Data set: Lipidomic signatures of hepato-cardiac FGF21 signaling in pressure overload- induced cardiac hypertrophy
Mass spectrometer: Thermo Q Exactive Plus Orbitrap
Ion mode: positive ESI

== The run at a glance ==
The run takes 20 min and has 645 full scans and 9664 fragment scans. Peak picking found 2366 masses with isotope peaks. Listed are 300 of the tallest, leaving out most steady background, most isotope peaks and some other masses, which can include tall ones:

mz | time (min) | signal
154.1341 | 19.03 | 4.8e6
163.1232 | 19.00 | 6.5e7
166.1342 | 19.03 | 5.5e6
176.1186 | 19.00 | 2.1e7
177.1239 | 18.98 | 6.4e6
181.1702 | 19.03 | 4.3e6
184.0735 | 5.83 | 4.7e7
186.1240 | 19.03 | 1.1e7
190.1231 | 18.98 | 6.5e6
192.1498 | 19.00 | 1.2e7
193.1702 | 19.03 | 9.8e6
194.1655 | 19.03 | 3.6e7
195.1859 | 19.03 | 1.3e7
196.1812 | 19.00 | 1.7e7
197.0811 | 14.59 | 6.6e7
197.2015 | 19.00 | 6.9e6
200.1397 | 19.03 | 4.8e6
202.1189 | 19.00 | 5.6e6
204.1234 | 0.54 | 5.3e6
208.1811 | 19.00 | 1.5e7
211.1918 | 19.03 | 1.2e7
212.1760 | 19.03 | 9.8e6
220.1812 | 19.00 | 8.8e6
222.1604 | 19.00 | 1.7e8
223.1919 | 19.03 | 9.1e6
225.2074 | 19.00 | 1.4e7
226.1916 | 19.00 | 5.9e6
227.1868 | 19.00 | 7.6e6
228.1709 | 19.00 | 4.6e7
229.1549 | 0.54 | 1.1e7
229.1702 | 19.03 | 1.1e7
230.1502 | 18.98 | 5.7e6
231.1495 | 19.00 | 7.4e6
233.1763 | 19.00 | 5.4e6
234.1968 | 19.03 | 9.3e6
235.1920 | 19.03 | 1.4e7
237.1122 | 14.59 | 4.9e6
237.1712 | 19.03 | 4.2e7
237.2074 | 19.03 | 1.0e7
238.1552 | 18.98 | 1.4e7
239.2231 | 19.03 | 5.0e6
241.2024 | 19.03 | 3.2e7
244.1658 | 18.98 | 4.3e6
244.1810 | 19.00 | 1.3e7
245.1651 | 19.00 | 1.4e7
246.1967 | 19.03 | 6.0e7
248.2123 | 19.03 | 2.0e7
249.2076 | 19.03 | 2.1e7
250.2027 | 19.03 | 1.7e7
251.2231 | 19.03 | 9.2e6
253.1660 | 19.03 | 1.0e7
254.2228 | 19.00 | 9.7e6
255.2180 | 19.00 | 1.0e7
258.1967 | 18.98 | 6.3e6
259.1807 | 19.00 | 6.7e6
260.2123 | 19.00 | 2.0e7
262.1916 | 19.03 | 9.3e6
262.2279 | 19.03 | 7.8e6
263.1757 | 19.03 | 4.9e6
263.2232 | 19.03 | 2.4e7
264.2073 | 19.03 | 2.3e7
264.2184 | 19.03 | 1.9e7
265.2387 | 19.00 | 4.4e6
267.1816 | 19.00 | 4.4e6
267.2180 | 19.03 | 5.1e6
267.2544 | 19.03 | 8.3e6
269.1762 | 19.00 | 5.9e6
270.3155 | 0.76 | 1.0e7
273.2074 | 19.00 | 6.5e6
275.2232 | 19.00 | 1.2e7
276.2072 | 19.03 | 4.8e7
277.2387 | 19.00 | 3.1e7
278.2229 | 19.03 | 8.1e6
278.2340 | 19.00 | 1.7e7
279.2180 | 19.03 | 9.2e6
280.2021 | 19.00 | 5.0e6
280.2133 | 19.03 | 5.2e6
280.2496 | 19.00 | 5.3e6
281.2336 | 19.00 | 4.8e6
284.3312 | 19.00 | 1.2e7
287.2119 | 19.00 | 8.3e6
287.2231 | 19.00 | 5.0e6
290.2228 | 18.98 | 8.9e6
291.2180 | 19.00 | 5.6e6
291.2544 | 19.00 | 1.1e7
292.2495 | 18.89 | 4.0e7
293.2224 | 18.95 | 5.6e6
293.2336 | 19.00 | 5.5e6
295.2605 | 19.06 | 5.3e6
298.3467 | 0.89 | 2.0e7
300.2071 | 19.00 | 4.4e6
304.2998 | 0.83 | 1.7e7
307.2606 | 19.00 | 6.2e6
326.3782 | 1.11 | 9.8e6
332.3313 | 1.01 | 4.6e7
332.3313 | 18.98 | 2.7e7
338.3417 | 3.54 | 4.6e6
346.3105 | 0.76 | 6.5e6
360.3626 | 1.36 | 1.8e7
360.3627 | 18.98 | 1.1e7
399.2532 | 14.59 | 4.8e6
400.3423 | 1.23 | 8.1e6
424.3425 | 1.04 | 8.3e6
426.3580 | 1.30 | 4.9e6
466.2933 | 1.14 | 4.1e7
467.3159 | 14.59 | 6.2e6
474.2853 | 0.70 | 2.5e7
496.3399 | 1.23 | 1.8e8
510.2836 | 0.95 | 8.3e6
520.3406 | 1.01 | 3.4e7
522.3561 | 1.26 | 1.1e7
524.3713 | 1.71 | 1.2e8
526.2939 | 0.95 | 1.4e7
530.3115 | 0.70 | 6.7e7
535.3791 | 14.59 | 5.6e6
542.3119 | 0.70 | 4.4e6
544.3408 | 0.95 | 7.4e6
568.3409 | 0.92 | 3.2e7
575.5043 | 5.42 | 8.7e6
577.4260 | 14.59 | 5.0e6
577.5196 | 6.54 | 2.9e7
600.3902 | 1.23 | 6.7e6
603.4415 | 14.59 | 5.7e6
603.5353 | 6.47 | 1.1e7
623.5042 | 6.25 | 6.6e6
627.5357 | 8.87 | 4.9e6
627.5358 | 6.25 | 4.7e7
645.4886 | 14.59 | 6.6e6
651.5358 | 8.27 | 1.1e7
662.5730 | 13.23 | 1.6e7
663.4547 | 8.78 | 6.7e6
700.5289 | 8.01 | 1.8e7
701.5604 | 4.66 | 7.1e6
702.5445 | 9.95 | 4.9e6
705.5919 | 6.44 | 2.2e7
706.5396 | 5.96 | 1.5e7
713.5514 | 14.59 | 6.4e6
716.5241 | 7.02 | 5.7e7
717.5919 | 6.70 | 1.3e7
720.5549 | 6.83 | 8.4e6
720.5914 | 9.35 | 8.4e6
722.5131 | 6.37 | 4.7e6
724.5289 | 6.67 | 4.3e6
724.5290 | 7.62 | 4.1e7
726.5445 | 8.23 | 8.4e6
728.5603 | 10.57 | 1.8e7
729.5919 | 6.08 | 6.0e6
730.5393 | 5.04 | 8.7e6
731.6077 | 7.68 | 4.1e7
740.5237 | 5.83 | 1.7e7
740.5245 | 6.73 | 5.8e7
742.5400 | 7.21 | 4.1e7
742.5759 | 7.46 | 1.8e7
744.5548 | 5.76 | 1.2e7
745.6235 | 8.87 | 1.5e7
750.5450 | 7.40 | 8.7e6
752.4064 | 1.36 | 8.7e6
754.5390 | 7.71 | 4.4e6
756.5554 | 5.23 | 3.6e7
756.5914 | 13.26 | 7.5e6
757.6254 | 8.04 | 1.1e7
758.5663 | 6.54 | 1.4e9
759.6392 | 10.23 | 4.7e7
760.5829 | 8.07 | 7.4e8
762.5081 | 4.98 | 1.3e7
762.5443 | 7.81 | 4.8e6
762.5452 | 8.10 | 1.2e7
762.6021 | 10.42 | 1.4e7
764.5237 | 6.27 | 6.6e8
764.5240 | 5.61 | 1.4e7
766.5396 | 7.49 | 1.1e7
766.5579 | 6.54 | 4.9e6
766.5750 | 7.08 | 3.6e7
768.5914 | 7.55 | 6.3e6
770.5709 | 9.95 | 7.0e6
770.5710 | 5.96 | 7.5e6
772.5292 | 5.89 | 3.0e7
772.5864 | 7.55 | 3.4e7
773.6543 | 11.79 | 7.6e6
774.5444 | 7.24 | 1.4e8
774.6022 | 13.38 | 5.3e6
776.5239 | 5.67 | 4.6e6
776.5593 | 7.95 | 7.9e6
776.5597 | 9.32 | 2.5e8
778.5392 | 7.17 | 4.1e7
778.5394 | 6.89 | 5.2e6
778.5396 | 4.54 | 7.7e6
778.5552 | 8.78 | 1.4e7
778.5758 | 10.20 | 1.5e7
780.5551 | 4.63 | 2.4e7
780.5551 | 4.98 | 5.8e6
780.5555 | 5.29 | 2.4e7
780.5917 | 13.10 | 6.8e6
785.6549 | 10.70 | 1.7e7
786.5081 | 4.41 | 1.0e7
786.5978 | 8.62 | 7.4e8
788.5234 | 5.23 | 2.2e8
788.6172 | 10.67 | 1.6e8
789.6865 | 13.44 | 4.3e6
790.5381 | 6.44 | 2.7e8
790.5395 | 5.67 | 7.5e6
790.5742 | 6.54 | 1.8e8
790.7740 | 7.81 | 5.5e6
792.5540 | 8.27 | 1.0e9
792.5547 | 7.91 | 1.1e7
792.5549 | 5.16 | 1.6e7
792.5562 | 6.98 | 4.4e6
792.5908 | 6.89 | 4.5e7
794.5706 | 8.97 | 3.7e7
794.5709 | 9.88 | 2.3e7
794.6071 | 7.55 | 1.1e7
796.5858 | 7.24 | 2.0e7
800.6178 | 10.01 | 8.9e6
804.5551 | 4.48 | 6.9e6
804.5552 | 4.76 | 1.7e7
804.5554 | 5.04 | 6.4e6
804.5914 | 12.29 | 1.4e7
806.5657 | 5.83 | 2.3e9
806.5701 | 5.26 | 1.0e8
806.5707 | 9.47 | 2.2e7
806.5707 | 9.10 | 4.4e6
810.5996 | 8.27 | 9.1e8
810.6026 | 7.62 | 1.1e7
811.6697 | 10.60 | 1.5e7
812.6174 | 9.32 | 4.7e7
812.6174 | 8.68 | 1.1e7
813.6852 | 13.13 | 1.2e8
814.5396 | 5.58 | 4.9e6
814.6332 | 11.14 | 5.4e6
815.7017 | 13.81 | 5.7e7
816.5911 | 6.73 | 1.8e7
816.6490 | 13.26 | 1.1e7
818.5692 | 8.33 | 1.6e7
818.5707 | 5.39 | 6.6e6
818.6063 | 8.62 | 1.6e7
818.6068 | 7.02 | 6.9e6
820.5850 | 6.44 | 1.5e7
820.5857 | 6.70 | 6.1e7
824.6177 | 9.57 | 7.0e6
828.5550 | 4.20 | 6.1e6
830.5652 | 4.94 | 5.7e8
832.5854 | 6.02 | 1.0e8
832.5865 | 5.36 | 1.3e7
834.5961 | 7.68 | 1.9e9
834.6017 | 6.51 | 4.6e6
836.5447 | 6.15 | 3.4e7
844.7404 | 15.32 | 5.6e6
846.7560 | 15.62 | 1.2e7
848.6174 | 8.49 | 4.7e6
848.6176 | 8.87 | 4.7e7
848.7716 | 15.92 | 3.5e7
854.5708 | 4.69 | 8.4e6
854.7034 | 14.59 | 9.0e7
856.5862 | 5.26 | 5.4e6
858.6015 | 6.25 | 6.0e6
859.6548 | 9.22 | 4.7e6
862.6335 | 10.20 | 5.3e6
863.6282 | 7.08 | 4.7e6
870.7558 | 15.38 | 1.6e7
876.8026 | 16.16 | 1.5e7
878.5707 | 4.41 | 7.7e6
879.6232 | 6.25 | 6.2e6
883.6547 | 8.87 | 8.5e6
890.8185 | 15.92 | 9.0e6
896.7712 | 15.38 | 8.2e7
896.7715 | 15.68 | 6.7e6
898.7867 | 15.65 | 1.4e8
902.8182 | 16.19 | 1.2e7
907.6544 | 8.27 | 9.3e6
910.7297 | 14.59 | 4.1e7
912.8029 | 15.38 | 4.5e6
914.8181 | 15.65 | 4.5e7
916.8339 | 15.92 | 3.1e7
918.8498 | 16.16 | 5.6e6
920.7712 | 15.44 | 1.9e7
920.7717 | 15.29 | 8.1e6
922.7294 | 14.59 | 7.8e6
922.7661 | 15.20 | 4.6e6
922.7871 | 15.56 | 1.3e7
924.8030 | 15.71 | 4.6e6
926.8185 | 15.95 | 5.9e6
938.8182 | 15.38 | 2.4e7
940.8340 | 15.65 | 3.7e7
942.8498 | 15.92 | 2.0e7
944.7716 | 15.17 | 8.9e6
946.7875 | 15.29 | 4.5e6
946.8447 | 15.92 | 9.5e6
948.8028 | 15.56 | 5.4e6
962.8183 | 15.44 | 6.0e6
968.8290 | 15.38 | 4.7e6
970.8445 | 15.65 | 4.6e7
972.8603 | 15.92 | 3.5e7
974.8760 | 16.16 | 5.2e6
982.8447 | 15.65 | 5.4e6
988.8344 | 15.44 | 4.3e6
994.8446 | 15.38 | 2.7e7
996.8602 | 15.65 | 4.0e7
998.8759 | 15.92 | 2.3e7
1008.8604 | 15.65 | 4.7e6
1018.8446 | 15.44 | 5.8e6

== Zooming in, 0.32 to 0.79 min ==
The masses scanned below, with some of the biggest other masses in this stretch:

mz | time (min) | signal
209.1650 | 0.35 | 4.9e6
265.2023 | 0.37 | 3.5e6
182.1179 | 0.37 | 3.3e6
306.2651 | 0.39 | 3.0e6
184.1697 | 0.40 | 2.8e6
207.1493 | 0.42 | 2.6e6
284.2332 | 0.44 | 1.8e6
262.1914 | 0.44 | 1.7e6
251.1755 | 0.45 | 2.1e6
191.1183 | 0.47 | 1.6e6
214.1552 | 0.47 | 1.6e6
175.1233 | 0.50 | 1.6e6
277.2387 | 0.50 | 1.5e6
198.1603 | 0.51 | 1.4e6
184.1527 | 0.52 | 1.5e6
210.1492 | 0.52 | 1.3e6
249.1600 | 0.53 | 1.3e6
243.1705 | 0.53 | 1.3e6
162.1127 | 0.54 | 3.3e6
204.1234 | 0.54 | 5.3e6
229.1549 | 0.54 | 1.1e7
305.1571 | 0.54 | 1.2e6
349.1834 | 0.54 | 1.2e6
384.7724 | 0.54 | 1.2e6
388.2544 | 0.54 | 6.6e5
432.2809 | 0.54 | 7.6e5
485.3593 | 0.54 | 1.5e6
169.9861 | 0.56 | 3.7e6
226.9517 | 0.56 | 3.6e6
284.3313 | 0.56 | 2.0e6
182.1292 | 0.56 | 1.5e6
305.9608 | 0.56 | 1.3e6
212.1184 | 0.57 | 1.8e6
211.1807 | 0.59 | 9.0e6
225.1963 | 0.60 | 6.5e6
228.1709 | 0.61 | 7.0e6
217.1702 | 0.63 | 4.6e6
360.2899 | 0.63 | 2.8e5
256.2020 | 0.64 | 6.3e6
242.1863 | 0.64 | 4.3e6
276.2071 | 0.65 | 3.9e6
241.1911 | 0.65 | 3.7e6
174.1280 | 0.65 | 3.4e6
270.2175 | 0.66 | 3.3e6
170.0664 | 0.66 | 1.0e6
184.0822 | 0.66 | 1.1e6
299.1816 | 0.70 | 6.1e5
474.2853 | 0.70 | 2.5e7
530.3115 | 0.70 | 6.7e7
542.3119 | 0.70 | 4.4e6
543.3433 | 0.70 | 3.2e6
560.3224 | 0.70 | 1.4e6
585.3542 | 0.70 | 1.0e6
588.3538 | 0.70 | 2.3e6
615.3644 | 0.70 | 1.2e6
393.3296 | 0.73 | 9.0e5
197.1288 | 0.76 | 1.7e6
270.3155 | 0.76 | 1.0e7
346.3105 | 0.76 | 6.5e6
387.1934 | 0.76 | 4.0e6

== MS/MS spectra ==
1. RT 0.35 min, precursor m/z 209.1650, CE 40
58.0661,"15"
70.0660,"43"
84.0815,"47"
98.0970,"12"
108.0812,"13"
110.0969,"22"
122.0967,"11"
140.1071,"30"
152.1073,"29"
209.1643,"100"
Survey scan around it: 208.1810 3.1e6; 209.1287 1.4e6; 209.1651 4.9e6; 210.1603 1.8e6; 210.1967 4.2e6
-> Small ions: 110.0969 C7H12N+, 108.0812 C7H10N+, 98.0970 C6H12N+, 84.0815 C5H10N+, 70.0660 C4H8N+.

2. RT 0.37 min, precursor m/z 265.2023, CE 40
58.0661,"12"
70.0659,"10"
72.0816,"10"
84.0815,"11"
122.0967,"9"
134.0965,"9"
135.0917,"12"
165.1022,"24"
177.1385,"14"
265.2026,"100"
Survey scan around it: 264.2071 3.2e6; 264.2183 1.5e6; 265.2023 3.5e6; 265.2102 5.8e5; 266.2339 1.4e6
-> Small ions: 84.0815 C5H10N+, 72.0816 C4H10N+, 70.0659 C4H8N+.

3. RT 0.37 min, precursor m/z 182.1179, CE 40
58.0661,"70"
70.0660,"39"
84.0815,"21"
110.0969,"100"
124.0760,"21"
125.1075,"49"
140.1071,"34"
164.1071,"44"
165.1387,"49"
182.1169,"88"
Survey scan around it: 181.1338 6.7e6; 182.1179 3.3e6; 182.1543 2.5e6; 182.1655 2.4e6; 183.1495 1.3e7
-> Neutral losses: H2O to 164.1071, C2H2O to 140.1071. Small ions: 125.1075 C7H13N2+, 124.0760 C7H10NO+, 110.0969 C7H12N+, 84.0815 C5H10N+, 70.0660 C4H8N+. The spectrum may be mixed.

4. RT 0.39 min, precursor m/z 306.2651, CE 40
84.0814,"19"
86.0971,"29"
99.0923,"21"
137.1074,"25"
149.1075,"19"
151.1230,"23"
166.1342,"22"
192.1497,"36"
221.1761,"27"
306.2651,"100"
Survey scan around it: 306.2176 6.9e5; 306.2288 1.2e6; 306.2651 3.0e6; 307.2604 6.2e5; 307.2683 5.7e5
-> Small ions: 166.1342 C9H16N3+, 149.1075 C9H13N2+, 99.0923 C5H11N2+, 86.0971 C5H12N+, 84.0814 C5H10N+.

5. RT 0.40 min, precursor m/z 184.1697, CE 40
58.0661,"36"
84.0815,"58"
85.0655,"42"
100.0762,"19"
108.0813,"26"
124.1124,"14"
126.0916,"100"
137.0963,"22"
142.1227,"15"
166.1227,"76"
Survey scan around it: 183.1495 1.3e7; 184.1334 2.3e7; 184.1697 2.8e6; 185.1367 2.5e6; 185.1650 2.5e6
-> Ion formula probably C11H22NO+. This ion alone may not settle the call. Confidence 0.90. The spectrum may be mixed.
Peak formulas, by exact mass:
- m/z 142.1227 C8H16NO+ loss of C3H6
- m/z 126.0916 C7H12NO+ loss of C4H10
- m/z 124.1124 C8H14N+ loss of C3H8O
- m/z 100.0762 C5H10NO+ loss of C6H12
- m/z 85.0655 C5H9O+ loss of C6H13N
- m/z 84.0815 C5H10N+ loss of C6H12O
- m/z 58.0661 C3H8N+ loss of C8H14O

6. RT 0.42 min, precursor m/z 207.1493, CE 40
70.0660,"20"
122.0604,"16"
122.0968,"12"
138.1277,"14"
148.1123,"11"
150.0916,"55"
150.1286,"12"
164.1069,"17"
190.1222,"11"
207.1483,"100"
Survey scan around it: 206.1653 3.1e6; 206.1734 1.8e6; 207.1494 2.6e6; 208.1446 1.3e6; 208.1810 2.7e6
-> Small ions: 150.1286 C10H16N+, 148.1123 C10H14N+, 122.0604 C7H8NO+, 70.0660 C4H8N+.

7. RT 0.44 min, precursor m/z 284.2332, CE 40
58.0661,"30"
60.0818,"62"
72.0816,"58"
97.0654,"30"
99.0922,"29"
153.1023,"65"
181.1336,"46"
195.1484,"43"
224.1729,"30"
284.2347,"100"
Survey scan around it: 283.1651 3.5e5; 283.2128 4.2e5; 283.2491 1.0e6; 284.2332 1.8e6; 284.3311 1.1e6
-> Small ions: 99.0922 C5H11N2+, 97.0654 C6H9O+, 72.0816 C4H10N+. The spectrum may be mixed.

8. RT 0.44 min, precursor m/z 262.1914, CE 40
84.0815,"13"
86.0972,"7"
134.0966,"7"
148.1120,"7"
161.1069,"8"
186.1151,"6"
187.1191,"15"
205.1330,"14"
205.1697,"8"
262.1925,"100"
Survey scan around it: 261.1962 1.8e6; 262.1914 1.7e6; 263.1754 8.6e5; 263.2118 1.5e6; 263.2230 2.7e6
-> Small ions: 86.0972 C5H12N+, 84.0815 C5H10N+.

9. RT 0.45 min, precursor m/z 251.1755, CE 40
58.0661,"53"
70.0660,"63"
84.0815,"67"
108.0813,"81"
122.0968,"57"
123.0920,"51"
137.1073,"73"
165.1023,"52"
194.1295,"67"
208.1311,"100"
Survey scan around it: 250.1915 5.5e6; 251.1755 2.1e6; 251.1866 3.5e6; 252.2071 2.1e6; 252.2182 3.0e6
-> Ion formula probably C14H23N2O2+. This spectrum alone may not be enough to confirm it. Confidence 0.75. The spectrum may be mixed.
Peak formulas, by exact mass:
- m/z 165.1023 C9H13N2O+ loss of C5H10O
- m/z 137.1073 C8H13N2+ loss of C6H10O2
- m/z 123.0920 C7H11N2+ loss of C7H12O2
- m/z 108.0813 C7H10N+ loss of C7H13NO2
- m/z 84.0815 C5H10N+ loss of C9H13NO2
- m/z 70.0660 C4H8N+ loss of C10H15NO2
- m/z 58.0661 C3H8N+ loss of C11H15NO2

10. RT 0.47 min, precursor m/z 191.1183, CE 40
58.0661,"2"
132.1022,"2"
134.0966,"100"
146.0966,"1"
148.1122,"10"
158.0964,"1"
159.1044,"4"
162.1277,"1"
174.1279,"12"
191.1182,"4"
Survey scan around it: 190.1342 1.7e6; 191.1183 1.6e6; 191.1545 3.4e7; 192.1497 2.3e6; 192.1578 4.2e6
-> Not annotated. The spectrum may be mixed.

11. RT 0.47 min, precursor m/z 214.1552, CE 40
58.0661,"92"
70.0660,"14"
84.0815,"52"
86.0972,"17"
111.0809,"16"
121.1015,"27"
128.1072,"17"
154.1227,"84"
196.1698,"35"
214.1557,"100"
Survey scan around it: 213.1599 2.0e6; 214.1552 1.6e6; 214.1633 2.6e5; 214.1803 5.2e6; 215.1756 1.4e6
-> Ion formula probably C10H20N3O2+. Confidence 0.76. The spectrum may be mixed.
Peak formulas, by exact mass:
- m/z 214.1557 C10H20N3O2+ precursor
- m/z 154.1227 C9H16NO+ loss of CH4N2O
- m/z 128.1072 C7H14NO+ loss of C3H6N2O
- m/z 121.1015 C9H13+ loss of CH7N3O2
- m/z 111.0809 C7H11O+ loss of C3H9N3O
- m/z 86.0972 C5H12N+ loss of C5H8N2O2
- m/z 84.0815 C5H10N+ loss of C5H10N2O2
- m/z 70.0660 C4H8N+ loss of C6H12N2O2
- m/z 58.0661 C3H8N+ loss of C7H12N2O2

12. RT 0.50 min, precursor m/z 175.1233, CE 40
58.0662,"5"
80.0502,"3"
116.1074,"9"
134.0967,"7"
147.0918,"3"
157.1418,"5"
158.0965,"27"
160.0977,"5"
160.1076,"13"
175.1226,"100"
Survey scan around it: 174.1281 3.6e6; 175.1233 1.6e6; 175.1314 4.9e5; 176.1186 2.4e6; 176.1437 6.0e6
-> Neutral losses: NH3 to 158.0965, C2H4 to 147.0918. Small ions: 80.0502 C5H6N+.

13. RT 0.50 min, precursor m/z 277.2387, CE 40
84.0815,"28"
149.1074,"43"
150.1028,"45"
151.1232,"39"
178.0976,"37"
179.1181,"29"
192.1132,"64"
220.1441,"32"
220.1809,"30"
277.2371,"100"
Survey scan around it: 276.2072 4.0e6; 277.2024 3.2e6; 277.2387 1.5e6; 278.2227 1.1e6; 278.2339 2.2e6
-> Small ions: 150.1028 C8H12N3+, 84.0815 C5H10N+. The spectrum may be mixed.

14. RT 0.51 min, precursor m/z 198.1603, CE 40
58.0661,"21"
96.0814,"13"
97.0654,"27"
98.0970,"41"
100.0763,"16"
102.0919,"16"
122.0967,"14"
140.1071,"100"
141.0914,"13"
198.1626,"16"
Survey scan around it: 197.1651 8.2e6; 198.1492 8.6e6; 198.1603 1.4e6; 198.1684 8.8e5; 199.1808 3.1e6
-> Ion formula probably C10H20N3O+. Confidence 0.72. The spectrum may be mixed.
Peak formulas, by exact mass:
- m/z 198.1626 C10H20N3O+ precursor
- m/z 140.1071 C8H14NO+ loss of C2H6N2
- m/z 102.0919 C5H12NO+ loss of C5H8N2
- m/z 100.0763 C5H10NO+ loss of C5H10N2
- m/z 98.0970 C6H12N+ loss of C4H8N2O
- m/z 97.0654 C6H9O+ loss of C4H11N3
- m/z 96.0814 C6H10N+ loss of C4H10N2O
- m/z 58.0661 C3H8N+ loss of C7H12N2O

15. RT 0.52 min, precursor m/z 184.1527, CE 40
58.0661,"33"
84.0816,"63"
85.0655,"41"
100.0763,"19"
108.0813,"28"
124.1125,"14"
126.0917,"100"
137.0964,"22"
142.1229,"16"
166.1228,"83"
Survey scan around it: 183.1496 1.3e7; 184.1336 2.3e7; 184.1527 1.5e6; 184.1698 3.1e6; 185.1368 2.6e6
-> Ion formula probably C10H19N2O+. What was isolated is the M+1 isotope of that ion. Confidence 0.83. The spectrum may be mixed.

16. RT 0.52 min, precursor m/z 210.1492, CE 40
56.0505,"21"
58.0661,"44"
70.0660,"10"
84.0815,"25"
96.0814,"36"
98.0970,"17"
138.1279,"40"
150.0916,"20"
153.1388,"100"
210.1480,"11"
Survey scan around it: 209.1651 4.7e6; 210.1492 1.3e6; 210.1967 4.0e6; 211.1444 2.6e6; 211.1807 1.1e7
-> Ion formula probably C12H20NO2+. This spectrum alone may not be enough to confirm it. Confidence 0.72. The spectrum may be mixed.
Peak formulas, by exact mass:
- m/z 210.1480 C12H20NO2+ precursor
- m/z 150.0916 C9H12NO+ loss of C3H8O
- m/z 138.1279 C9H16N+ loss of C3H4O2
- m/z 98.0970 C6H12N+ loss of C6H8O2
- m/z 96.0814 C6H10N+ loss of C6H10O2
- m/z 84.0815 C5H10N+ loss of C7H10O2
- m/z 70.0660 C4H8N+ loss of C8H12O2
- m/z 58.0661 C3H8N+ loss of C9H12O2
- m/z 56.0505 C3H6N+ loss of C9H14O2

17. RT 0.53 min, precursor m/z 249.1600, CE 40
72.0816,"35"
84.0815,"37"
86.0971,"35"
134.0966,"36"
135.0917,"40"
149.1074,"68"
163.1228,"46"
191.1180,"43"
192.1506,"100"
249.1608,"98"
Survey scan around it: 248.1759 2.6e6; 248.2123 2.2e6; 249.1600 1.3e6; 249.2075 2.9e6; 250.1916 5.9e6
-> Small ions: 86.0971 C5H12N+, 84.0815 C5H10N+, 72.0816 C4H10N+. The spectrum may be mixed.

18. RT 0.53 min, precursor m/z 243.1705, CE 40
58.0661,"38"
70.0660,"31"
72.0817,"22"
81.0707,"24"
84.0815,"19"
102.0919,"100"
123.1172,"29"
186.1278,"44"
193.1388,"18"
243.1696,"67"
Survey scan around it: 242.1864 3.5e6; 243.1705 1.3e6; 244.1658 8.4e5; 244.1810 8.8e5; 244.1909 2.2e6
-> Small ions: 123.1172 C9H15+, 102.0919 C5H12NO+, 84.0815 C5H10N+, 81.0707 C6H9+, 72.0817 C4H10N+, 70.0660 C4H8N+. The spectrum may be mixed.

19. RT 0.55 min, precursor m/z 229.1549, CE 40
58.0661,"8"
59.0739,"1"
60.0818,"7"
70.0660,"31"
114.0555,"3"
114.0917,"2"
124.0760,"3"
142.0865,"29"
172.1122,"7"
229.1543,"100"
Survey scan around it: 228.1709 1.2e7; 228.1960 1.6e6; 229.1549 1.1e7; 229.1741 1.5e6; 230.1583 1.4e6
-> Tentative formulas, best first: C11H21N2O3+, score 0.51. Top candidate: [M+H]+ of C11H20N2O3. Under C11H21N2O3+: peaks explained: 142.0865 C7H12NO2+, 124.0760 C7H10NO+, 114.0917 C6H12NO+, 114.0555 C5H8NO2+, 70.0660 C4H8N+, 60.0818 C3H10N+, 58.0661 C3H8N+.

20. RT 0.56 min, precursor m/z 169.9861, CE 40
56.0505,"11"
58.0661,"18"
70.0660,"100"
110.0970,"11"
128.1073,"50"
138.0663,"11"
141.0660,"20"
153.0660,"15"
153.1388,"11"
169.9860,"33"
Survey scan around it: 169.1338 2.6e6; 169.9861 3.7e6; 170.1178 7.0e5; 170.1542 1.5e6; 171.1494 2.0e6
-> Not annotated.

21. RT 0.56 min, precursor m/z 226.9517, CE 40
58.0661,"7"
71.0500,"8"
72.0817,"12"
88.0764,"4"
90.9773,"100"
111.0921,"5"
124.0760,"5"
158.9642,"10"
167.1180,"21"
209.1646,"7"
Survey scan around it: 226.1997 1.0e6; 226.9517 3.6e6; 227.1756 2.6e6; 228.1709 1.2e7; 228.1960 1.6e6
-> Reads as salt cluster ion. This scan alone may not settle the call. Confidence 0.95. The spectrum may be mixed.

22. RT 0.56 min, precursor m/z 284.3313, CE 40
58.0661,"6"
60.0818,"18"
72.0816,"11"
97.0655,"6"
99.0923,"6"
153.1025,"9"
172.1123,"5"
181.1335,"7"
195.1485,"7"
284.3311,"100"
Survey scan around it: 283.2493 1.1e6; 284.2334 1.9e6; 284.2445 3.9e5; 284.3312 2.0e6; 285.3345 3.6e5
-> Ion formula probably C19H42N+. This spectrum alone may not be enough to confirm it. The spectrum may be mixed.

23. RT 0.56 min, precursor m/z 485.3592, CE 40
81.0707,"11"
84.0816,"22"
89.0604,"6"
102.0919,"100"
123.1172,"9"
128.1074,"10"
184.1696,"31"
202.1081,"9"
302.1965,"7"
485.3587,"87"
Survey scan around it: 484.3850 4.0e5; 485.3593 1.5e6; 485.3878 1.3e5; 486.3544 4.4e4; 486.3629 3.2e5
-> Tentatively CC1(C)CC(OC(=O)CCC(=O)OC2CC(C)(C)N(CCO)C(C)(C)C2)CC(C)(C)N1CCO or a related isomer (C26H48N2O6, [M+H]+). Confidence 0.52. Class: Piperidines.
Peak formulas, by exact mass:
- m/z 485.3587 C26H49N2O6+ precursor
- m/z 202.1081 C9H16NO4+
- m/z 184.1696 C11H22NO+
- m/z 128.1074 C7H14NO+
- m/z 123.1172 C9H15+
- m/z 102.0919 C5H12NO+
- m/z 84.0816 C5H10N+
- m/z 81.0707 C6H9+
Possible structures for C26H48N2O6 [M+H]+ (probability):
- CC1(C)CC(OC(=O)CCC(=O)OC2CC(C)(C)N(CCO)C(C)(C)C2)CC(C)(C)N1CCO, p=0.40
- CCON1C(C)(C)CC(OC(=O)CCC(=O)OC2CC(C)(C)N(OCC)C(C)(C)C2)CC1(C)C, p=0.03
- CC1(C)CC(O)CC(C)(C)N1CCOC(=O)CCC(=O)OC1CC(C)(C)N(CCO)C(C)(C)C1 (in silico), p=0.03
- CC(O)N1C(C)(C)CC(OC(=O)CCC(=O)OC2CC(C)(C)N(C(C)O)C(C)(C)C2)CC1(C)C, p=0.03
- something else, p=0.51

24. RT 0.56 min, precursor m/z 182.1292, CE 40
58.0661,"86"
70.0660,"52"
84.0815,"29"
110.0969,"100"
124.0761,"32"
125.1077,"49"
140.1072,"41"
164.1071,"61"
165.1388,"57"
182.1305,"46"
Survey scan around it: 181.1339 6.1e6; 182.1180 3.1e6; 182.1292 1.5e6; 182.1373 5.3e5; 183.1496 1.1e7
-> Tentatively Azepexole, CCN1CCc2nc(N)oc2CC1 or a related isomer (C9H15N3O, [M+H]+). Confidence 0.60. The spectrum may be mixed.
Peak formulas, by exact mass:
- m/z 182.1305 C9H16N3O+ precursor
- m/z 140.1072 C8H14NO+ loss of CH2N2
- m/z 125.1077 C7H13N2+ loss of C2H3NO
- m/z 124.0761 C7H10NO+ loss of C2H6N2
- m/z 110.0969 C7H12N+ loss of C2H4N2O
- m/z 84.0815 C5H10N+ loss of C4H6N2O
- m/z 70.0660 C4H8N+ loss of C5H8N2O
- m/z 58.0661 C3H8N+ loss of C6H8N2O
Possible structures for C9H15N3O [M+H]+ (probability):
- Azepexole, CCN1CCc2nc(N)oc2CC1, p=0.34
- something else, p=0.66

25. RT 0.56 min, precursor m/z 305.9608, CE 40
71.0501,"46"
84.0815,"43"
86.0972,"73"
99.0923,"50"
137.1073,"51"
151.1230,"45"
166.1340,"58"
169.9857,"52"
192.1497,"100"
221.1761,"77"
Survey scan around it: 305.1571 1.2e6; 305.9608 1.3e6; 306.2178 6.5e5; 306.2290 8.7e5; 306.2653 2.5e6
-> Small ions: 99.0923 C5H11N2+, 86.0972 C5H12N+, 84.0815 C5H10N+, 71.0501 C4H7O+. The spectrum may be mixed.

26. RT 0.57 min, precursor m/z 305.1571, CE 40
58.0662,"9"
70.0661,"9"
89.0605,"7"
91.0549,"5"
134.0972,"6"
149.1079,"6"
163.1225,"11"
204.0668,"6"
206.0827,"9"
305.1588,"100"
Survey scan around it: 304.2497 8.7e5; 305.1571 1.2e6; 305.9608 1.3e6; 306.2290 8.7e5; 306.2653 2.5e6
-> Small ions: 149.1079 C9H13N2+, 91.0549 C7H7+, 89.0605 C4H9O2+, 70.0661 C4H8N+. The spectrum may be mixed.

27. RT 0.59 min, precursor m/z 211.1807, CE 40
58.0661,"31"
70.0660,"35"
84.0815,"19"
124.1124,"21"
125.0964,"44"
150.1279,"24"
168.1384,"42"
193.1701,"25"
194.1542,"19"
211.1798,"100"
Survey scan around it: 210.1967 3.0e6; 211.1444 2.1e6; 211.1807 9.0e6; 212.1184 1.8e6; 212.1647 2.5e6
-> Neutral losses: NH3 to 194.1542, H2O to 193.1701. Small ions: 125.0964 C8H13O+, 124.1124 C8H14N+, 84.0815 C5H10N+, 70.0660 C4H8N+.

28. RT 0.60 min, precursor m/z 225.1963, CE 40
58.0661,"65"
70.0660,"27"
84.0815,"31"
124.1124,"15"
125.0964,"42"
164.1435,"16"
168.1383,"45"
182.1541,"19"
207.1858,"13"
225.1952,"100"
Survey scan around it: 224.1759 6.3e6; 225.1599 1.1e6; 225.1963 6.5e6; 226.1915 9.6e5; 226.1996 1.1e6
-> Neutral losses: H2O to 207.1858. Small ions: 125.0964 C8H13O+, 124.1124 C8H14N+, 84.0815 C5H10N+, 70.0660 C4H8N+.

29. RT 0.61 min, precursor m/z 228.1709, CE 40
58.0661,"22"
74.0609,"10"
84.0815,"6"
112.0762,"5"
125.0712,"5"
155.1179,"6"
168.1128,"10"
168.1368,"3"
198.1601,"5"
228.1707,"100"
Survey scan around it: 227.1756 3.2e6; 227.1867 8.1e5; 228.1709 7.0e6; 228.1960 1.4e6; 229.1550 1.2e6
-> Ion formula probably C11H22N3O2+. This ion alone may not settle the call. Confidence 0.88.
Peak formulas, by exact mass:
- m/z 228.1707 C11H22N3O2+ precursor
- m/z 155.1179 C8H15N2O+ loss of C3H7NO
- m/z 125.0712 C6H9N2O+ loss of C5H13NO
- m/z 112.0762 C6H10NO+ loss of C5H12N2O
- m/z 84.0815 C5H10N+ loss of C6H12N2O2
- m/z 74.0609 C3H8NO+ loss of C8H14N2O
- m/z 58.0661 C3H8N+ loss of C8H14N2O2

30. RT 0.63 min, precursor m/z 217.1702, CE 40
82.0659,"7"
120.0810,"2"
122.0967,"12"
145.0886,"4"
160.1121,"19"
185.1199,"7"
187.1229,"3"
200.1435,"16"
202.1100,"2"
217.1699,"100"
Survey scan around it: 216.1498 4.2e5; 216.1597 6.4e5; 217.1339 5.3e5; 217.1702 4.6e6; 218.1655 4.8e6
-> C14H21N2+; most likely C14H20N2 as [M+H]+. No structure assigned. Confidence 0.86.
Peak formulas, by exact mass:
- m/z 217.1699 C14H21N2+ precursor
- m/z 200.1435 C14H18N+ loss of NH3
- m/z 185.1199 C13H15N+•
- m/z 160.1121 C11H14N+ loss of C3H7N
- m/z 145.0886 C10H11N+•
- m/z 82.0659 C5H8N+ loss of C9H13N

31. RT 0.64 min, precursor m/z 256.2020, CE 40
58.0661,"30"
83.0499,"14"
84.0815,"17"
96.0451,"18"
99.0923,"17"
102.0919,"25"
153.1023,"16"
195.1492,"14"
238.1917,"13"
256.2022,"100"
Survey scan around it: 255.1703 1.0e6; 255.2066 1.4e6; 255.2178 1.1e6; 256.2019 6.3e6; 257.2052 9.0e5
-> Neutral losses: H2O to 238.1917. Small ions: 102.0919 C5H12NO+, 99.0923 C5H11N2+, 96.0451 C5H6NO+, 84.0815 C5H10N+, 83.0499 C5H7O+.

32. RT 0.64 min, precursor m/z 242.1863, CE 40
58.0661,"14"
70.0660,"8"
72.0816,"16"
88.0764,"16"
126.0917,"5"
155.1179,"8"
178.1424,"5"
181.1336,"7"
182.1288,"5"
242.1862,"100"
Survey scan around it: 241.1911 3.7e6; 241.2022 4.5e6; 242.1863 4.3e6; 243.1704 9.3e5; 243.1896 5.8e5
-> Small ions: 126.0917 C7H12NO+, 88.0764 C4H10NO+, 72.0816 C4H10N+, 70.0660 C4H8N+.

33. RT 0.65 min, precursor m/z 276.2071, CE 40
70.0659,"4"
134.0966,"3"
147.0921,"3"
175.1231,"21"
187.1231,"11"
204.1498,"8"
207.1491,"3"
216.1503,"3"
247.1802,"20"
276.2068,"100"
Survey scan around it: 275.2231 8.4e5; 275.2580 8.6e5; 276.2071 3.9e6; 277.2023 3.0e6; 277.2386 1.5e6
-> Small ions: 147.0921 C9H11N2+, 70.0659 C4H8N+.

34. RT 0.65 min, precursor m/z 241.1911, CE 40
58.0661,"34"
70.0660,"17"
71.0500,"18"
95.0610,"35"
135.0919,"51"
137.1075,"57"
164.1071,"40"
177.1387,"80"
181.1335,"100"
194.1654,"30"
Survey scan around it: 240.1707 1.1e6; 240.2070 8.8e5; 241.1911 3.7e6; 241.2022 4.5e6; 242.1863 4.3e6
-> Small ions: 137.1075 C8H13N2+, 95.0610 C5H7N2+, 71.0500 C4H7O+, 70.0660 C4H8N+. The spectrum may be mixed.

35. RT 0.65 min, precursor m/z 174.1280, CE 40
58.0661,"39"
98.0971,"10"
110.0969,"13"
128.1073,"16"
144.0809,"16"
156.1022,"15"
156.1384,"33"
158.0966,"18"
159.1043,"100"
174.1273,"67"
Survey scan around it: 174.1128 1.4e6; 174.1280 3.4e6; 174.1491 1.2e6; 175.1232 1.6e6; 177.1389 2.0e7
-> C12H16N+; most likely C12H15N as [M+H]+. No structure assigned. Confidence 0.75.
Peak formulas, by exact mass:
- m/z 174.1273 C12H16N+ precursor
- m/z 159.1043 C11H13N+•
- m/z 158.0966 C11H12N+ loss of CH4
- m/z 144.0809 C10H10N+ loss of C2H6
- m/z 110.0969 C7H12N+ loss of C5H4
- m/z 98.0971 C6H12N+ loss of C6H4
- m/z 58.0661 C3H8N+ loss of C9H8
Possible structures for C12H15N [M+H]+ (probability):
- 2,3,3,5-tetramethylindole, CC1=Nc2ccc(C)cc2C1(C)C, p=0.10
- something else, p=0.90

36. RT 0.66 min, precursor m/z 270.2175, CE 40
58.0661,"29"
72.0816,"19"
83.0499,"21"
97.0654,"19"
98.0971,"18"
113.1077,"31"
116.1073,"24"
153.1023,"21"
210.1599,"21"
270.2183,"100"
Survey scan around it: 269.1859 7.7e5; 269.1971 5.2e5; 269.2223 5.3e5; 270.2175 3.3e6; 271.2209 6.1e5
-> Small ions: 116.1073 C6H14NO+, 113.1077 C6H13N2+, 98.0971 C6H12N+, 97.0654 C6H9O+, 83.0499 C5H7O+, 72.0816 C4H10N+.

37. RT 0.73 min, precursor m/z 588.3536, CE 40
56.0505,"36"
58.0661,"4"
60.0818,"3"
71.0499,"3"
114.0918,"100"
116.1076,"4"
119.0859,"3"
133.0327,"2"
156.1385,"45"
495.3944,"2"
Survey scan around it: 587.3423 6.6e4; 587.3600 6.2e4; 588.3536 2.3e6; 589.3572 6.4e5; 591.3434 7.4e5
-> Tentatively Pseudojervine, CC1=C2C(=O)C3C(CC=C4CC(OC5OC(CO)C(O)C(O)C5O)CCC43C)C2CCC12OC1CC(C)CNC1C2C or a related isomer (C33H49NO8, [M+H]+). Confidence 0.61.
Peak formulas, by exact mass:
- m/z 156.1385 C9H18NO+
- m/z 114.0918 C6H12NO+
- m/z 56.0505 C3H6N+

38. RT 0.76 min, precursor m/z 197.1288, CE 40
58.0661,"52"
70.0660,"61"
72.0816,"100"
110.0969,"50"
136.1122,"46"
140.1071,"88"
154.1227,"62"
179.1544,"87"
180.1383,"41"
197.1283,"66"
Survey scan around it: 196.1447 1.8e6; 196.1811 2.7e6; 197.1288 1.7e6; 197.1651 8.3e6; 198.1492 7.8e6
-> Ion formula probably C10H17N2O2+. Confidence 0.78. The spectrum may be mixed.
Peak formulas, by exact mass:
- m/z 197.1283 C10H17N2O2+ precursor
- m/z 154.1227 C9H16NO+ loss of HNCO
- m/z 140.1071 C8H14NO+ loss of C2H3NO
- m/z 136.1122 C9H14N+ loss of CH3NO2
- m/z 110.0969 C7H12N+ loss of C3H5NO2
- m/z 72.0816 C4H10N+ loss of C6H7NO2
- m/z 70.0660 C4H8N+ loss of C6H9NO2
- m/z 58.0661 C3H8N+ loss of C7H9NO2

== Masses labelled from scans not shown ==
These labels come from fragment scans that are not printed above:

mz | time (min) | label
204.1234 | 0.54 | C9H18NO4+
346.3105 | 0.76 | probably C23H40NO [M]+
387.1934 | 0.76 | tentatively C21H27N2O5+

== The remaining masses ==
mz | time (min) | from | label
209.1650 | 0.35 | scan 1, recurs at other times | not assigned (perhaps background, or a peak's tail)
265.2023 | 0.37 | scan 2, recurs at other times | not assigned (perhaps background, or a peak's tail)
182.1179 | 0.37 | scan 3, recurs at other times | not assigned (perhaps background, or a peak's tail)
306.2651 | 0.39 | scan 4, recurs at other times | not assigned (perhaps background, or a peak's tail)
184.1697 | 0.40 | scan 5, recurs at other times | tentatively C11H22NO+ (the spectrum may be mixed) (perhaps background, or a peak's tail)
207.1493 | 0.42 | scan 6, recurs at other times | not assigned (perhaps background, or a peak's tail)
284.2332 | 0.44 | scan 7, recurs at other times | not assigned (perhaps background, or a peak's tail)
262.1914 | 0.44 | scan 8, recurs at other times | not assigned (perhaps background, or a peak's tail)
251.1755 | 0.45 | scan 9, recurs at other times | tentatively C14H23N2O2+ (the spectrum may be mixed) (perhaps background, or a peak's tail)
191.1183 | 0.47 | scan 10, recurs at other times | not assigned (perhaps background, or a peak's tail)
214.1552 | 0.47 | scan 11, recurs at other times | tentatively C10H20N3O2+ (the spectrum may be mixed) (perhaps background, or a peak's tail)
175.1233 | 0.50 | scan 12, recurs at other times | not assigned (perhaps background, or a peak's tail)
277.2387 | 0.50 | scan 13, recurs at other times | not assigned (perhaps background, or a peak's tail)
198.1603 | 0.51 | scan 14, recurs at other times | tentatively C10H20N3O+ (the spectrum may be mixed) (perhaps background, or a peak's tail)
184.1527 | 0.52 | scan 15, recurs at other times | perhaps an isotope peak of C10H19N2O+ (perhaps background, or a peak's tail)
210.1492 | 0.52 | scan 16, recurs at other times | tentatively C12H20NO2+ (the spectrum may be mixed) (perhaps background, or a peak's tail)
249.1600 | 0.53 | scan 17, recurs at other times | not assigned (perhaps background, or a peak's tail)
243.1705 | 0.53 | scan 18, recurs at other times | not assigned (perhaps background, or a peak's tail)
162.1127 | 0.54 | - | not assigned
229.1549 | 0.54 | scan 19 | not assigned
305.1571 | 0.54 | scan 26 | not assigned
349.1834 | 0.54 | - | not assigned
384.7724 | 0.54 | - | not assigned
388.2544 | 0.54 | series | probably an ethoxylated polymer, one of a series with steps of C2H4O
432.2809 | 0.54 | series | probably an ethoxylated polymer, one of a series with steps of C2H4O
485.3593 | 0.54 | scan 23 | tentatively CC1(C)CC(OC(=O)CCC(=O)OC2CC(C)(C)N(CCO)C(C)(C)C2)CC(C)(C)N1CCO or an isomer, C26H48N2O6 [M+H]+, usually a lab contaminant
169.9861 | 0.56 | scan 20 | not assigned
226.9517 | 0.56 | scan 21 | probably a salt cluster ion
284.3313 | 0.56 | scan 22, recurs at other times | tentatively C19H42N+ (the spectrum may be mixed) (perhaps background, or a peak's tail)
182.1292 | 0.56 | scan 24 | tentatively Azepexole or an isomer, C9H15N3O [M+H]+ (the spectrum may be mixed)
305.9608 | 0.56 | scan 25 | not assigned
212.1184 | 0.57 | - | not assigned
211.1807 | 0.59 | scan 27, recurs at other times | not assigned (perhaps background, or a peak's tail)
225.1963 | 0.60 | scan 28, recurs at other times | not assigned (perhaps background, or a peak's tail)
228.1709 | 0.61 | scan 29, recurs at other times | tentatively C11H22N3O2+ (perhaps background, or a peak's tail)
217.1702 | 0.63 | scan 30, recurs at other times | probably C14H20N2 [M+H]+ (perhaps background, or a peak's tail)
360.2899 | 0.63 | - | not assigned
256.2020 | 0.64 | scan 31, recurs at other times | not assigned (perhaps background, or a peak's tail)
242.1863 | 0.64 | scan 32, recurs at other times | not assigned (perhaps background, or a peak's tail)
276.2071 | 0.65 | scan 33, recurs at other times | not assigned (perhaps background, or a peak's tail)
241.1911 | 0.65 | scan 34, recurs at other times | not assigned (perhaps background, or a peak's tail)
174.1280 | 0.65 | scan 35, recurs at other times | probably C12H15N [M+H]+ (perhaps background, or a peak's tail)
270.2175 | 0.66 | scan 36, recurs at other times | not assigned (perhaps background, or a peak's tail)
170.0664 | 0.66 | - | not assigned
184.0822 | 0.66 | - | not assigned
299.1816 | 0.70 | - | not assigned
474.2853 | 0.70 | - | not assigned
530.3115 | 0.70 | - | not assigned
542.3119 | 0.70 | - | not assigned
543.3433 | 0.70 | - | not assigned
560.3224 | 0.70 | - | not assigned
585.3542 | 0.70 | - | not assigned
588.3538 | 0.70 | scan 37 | tentatively Pseudojervine or an isomer, C33H49NO8 [M+H]+
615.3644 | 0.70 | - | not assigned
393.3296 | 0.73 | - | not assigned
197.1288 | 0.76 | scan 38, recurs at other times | tentatively C10H17N2O2+ (the spectrum may be mixed) (perhaps background, or a peak's tail)
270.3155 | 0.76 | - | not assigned